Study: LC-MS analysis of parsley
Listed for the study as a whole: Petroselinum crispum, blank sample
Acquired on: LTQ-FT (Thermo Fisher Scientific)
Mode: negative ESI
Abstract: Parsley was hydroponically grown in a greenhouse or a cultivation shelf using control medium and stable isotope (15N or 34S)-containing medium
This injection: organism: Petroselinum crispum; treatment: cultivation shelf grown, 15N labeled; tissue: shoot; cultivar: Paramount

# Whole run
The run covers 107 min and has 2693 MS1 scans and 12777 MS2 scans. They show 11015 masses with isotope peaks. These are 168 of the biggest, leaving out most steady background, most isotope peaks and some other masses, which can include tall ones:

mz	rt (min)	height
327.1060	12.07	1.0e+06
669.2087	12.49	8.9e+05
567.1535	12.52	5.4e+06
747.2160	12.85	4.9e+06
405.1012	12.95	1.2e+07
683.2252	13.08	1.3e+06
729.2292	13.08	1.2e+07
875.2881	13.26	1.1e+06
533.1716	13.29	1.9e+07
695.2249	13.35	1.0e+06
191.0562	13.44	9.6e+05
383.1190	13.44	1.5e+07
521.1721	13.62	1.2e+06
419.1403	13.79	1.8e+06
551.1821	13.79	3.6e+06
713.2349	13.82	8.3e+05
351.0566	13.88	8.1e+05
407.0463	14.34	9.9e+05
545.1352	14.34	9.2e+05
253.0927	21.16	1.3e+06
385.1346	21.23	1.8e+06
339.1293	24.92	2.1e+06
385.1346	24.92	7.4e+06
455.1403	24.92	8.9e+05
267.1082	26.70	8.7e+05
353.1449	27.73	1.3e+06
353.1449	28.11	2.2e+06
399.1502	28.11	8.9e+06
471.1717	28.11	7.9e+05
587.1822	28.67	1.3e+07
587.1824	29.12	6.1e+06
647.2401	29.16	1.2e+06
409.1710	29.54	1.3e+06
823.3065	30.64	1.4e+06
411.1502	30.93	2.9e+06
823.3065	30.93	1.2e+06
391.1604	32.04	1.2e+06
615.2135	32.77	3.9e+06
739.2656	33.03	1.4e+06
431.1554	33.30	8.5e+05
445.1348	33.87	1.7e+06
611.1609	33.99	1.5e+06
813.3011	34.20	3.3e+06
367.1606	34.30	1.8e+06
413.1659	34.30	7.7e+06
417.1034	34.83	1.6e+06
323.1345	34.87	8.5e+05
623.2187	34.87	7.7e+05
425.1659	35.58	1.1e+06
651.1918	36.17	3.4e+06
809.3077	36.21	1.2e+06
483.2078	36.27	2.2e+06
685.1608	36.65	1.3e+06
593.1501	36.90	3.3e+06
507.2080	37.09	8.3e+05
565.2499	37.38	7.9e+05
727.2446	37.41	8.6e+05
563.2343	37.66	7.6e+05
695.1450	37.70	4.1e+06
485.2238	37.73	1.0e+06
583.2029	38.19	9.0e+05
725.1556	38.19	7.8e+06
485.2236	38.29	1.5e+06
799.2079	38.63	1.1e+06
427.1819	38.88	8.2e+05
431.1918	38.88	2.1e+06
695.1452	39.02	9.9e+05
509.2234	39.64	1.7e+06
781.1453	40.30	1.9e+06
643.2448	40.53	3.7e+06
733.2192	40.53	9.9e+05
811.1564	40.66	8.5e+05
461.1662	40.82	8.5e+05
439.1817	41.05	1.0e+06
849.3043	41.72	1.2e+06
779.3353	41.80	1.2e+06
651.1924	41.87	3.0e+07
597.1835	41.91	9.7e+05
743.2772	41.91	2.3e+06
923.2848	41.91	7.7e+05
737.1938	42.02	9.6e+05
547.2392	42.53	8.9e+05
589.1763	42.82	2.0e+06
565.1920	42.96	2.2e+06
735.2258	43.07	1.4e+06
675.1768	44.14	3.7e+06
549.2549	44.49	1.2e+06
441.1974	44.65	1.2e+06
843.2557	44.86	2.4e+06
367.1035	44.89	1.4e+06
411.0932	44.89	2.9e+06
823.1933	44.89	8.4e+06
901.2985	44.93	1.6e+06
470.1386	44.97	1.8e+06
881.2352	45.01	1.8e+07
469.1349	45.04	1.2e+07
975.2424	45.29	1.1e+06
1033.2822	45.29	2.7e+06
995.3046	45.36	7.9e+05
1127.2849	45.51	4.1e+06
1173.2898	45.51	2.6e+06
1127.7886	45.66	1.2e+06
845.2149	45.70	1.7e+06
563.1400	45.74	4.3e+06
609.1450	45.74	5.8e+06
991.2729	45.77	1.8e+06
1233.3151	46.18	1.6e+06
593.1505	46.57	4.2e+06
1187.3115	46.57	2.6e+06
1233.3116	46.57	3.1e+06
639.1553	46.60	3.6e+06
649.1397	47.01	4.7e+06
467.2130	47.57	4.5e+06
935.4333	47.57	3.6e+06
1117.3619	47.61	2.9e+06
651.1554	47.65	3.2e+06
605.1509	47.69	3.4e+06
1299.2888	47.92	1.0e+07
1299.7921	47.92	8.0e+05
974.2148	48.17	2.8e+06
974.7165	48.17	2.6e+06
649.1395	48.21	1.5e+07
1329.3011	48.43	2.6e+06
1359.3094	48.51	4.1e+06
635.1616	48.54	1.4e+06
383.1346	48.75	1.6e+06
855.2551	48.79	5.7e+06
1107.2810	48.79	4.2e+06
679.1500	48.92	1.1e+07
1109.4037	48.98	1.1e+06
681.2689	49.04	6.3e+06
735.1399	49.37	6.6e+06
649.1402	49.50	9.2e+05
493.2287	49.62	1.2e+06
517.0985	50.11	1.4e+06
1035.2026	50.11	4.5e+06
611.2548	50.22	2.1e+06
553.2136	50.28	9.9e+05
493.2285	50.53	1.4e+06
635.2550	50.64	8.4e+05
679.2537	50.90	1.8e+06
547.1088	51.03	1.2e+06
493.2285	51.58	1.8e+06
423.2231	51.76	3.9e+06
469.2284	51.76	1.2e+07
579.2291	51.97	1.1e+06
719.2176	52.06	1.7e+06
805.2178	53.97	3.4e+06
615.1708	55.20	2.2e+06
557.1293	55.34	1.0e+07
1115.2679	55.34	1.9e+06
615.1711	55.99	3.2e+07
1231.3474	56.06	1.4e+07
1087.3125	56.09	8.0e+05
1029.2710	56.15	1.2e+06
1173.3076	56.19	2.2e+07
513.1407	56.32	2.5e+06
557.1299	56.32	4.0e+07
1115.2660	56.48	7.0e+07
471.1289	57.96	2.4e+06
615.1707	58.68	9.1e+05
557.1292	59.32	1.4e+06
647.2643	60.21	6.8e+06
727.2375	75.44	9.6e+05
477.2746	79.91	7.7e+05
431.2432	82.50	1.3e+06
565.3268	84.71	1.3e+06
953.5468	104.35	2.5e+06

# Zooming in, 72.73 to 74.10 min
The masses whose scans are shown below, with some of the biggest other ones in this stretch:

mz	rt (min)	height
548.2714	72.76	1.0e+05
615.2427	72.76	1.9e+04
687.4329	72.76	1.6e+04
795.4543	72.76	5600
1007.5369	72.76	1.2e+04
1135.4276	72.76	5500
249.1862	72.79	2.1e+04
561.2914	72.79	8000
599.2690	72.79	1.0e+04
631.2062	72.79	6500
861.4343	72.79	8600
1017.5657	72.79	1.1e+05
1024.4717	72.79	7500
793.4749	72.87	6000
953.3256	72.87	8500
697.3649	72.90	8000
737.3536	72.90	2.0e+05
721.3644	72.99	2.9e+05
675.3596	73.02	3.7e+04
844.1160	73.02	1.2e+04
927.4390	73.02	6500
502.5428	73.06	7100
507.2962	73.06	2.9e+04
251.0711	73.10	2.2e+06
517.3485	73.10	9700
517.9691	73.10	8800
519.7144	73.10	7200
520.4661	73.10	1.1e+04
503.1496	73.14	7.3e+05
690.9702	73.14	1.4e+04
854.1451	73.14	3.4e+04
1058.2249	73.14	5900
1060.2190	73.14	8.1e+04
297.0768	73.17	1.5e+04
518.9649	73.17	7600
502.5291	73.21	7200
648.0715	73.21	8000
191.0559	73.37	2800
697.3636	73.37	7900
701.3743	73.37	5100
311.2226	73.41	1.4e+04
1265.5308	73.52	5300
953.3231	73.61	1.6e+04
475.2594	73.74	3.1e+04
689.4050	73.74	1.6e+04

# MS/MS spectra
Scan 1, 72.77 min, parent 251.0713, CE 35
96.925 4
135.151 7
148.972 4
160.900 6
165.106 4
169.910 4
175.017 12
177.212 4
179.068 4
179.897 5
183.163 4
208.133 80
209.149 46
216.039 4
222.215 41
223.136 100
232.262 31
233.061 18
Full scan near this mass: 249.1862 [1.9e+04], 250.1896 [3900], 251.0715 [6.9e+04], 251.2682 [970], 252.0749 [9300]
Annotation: Best ion formula, uncertain: C16H11O3-.

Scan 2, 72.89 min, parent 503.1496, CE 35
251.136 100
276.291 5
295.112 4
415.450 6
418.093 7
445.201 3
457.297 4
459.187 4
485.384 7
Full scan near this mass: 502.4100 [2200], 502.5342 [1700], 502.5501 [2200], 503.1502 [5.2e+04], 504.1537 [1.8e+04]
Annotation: Unassigned.

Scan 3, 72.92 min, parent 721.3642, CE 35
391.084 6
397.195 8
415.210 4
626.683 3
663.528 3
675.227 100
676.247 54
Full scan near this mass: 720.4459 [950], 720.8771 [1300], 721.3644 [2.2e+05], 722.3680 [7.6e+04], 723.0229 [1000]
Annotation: Best ion formula, uncertain: C34H57O16-. This scan alone may not settle the call. Much of the strong signal is not assigned to this ion.

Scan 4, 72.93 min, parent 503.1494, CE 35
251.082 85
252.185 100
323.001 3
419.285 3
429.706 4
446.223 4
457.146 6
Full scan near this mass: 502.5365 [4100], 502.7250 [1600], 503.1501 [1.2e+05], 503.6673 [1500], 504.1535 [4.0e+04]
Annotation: Formula candidates: C20H27N2O13- 0.25.

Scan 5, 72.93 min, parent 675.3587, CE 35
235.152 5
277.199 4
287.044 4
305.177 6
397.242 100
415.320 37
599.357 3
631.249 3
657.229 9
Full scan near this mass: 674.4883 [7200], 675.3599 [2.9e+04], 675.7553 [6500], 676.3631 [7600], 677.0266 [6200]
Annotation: Best ion formula, uncertain: C33H55O14-. Another ion of the same compound would help confirm this.

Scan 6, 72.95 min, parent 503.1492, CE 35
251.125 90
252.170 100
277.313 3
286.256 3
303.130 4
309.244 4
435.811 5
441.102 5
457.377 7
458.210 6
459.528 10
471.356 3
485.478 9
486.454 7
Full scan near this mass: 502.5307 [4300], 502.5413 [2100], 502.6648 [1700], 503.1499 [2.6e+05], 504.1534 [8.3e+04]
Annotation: Formula candidates: C24H27N2O8S- 0.14.

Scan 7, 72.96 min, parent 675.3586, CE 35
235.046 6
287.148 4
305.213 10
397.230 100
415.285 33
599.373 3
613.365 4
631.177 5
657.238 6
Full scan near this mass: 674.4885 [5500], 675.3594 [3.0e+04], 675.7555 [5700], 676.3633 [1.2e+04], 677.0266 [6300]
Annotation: Best ion formula, uncertain: C33H55O14-. Another ion of the same compound would help confirm this.

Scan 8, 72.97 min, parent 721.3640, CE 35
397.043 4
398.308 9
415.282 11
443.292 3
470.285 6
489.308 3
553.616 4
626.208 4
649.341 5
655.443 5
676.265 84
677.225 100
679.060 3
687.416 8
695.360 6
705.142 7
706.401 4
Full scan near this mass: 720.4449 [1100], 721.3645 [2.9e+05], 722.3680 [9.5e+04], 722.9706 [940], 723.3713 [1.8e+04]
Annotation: Best ion formula, uncertain: C34H57O16-. This scan alone may not settle the call. Much of the strong signal is not assigned to this ion.

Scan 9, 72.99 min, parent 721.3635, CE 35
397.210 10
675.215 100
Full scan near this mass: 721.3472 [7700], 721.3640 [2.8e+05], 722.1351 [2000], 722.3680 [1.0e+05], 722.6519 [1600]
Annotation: Best ion formula, uncertain: C34H57O16-. This scan alone may not settle the call. Much of the strong signal is not assigned to this ion.

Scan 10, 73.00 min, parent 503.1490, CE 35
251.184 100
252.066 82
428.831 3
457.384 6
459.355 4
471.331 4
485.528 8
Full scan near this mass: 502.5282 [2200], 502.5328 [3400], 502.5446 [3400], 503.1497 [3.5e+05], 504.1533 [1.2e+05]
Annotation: Formula candidates: C24H27N2O8S- 0.30.

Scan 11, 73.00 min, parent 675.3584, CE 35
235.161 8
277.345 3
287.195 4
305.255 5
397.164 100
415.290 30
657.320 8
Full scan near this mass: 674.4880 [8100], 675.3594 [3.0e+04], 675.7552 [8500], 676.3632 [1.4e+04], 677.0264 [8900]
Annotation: Best ion formula, uncertain: C33H55O14-. Another ion of the same compound would help confirm this. Much of the strong signal is not assigned to this ion.

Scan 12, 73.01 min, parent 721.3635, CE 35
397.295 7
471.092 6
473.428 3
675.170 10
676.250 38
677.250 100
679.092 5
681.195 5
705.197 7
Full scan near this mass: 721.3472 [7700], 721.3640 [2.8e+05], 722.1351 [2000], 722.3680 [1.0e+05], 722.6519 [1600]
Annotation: Best ion formula, uncertain: C34H57O16-. This scan alone may not settle the call. Much of the strong signal is not assigned to this ion.

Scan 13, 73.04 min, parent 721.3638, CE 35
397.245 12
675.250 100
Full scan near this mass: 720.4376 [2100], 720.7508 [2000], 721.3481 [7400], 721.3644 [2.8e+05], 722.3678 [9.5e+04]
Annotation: Best ion formula, uncertain: C34H57O16-. This scan alone may not settle the call. Much of the strong signal is not assigned to this ion.

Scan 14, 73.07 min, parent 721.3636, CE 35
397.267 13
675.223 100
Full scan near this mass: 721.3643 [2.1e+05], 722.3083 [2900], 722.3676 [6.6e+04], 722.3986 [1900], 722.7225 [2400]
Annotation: Best ion formula, uncertain: C34H57O16-. This scan alone may not settle the call. Much of the strong signal is not assigned to this ion.

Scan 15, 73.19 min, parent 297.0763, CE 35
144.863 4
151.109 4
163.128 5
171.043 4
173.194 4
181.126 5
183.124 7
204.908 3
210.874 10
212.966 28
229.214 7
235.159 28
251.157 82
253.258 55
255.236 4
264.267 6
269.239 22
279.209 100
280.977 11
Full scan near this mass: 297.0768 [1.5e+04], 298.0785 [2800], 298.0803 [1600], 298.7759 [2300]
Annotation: Best ion formula, uncertain: C17H13O5-. Much of the strong signal is not assigned to this ion.

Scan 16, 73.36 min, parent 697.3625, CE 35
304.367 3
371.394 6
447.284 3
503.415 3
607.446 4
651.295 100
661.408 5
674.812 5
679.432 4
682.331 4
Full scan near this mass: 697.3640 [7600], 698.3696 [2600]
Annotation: Formula candidates: C38H54N2O8P- 0.09.

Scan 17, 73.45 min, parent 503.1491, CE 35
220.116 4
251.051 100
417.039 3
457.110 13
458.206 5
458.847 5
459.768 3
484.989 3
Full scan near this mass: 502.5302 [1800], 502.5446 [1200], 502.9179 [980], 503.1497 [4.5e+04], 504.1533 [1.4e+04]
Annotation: Formula candidates: C32H23O6- 0.35.

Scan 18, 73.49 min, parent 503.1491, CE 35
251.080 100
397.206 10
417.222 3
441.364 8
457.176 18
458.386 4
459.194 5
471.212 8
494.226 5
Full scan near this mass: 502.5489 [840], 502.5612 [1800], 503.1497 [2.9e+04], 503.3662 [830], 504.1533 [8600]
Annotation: Formula candidates: C24H27N2O8S- 0.15.

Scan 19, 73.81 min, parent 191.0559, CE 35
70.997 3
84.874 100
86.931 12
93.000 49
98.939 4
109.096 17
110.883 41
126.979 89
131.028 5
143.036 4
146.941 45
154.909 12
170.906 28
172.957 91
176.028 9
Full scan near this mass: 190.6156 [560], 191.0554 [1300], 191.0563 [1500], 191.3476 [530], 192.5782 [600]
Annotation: Best ion formula, uncertain: C7H11O6-. Much of the strong signal is not assigned to this ion. The spectrum may be mixed.

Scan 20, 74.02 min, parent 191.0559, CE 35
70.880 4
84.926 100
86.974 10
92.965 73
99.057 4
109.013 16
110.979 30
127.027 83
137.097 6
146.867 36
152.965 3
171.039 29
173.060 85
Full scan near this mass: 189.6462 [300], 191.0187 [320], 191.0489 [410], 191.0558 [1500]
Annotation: Best ion formula, uncertain: C7H11O6-. Much of the strong signal is not assigned to this ion.

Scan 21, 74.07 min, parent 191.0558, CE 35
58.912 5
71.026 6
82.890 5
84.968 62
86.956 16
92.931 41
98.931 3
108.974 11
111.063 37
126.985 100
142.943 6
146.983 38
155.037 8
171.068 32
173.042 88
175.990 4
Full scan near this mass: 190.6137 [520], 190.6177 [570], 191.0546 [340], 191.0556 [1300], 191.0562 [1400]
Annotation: Likely formula C7H12O6 ([M-H]-, ion C7H11O6-). Much of the strong signal is not assigned to this ion. The spectrum may be mixed.

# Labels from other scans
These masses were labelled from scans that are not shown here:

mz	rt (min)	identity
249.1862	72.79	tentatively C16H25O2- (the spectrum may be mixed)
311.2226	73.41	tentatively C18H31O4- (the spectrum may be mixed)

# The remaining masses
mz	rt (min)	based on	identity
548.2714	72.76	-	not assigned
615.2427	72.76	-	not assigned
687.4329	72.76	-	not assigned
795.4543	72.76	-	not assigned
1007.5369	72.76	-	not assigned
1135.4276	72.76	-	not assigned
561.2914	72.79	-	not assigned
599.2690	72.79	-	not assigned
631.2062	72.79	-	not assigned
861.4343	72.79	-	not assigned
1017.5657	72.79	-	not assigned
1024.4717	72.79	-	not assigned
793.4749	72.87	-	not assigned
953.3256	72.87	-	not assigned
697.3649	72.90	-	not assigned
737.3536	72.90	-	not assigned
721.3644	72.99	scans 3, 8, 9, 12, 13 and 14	tentatively C34H57O16- (the spectrum may be mixed)
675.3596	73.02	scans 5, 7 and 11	tentatively C33H55O14-
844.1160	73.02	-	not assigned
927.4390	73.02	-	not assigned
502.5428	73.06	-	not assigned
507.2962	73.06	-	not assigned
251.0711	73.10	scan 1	tentatively C16H11O3-
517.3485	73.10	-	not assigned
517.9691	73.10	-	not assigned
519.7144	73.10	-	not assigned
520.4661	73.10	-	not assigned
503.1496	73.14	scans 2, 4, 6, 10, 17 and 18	not assigned
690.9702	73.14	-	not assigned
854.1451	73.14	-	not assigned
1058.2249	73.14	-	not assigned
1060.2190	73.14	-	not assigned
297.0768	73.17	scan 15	tentatively C17H13O5- (the spectrum may be mixed)
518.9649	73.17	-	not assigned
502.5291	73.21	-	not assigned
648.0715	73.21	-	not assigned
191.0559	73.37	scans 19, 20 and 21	probably C7H12O6 [M-H]- (the spectrum may be mixed)
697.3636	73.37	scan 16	not assigned
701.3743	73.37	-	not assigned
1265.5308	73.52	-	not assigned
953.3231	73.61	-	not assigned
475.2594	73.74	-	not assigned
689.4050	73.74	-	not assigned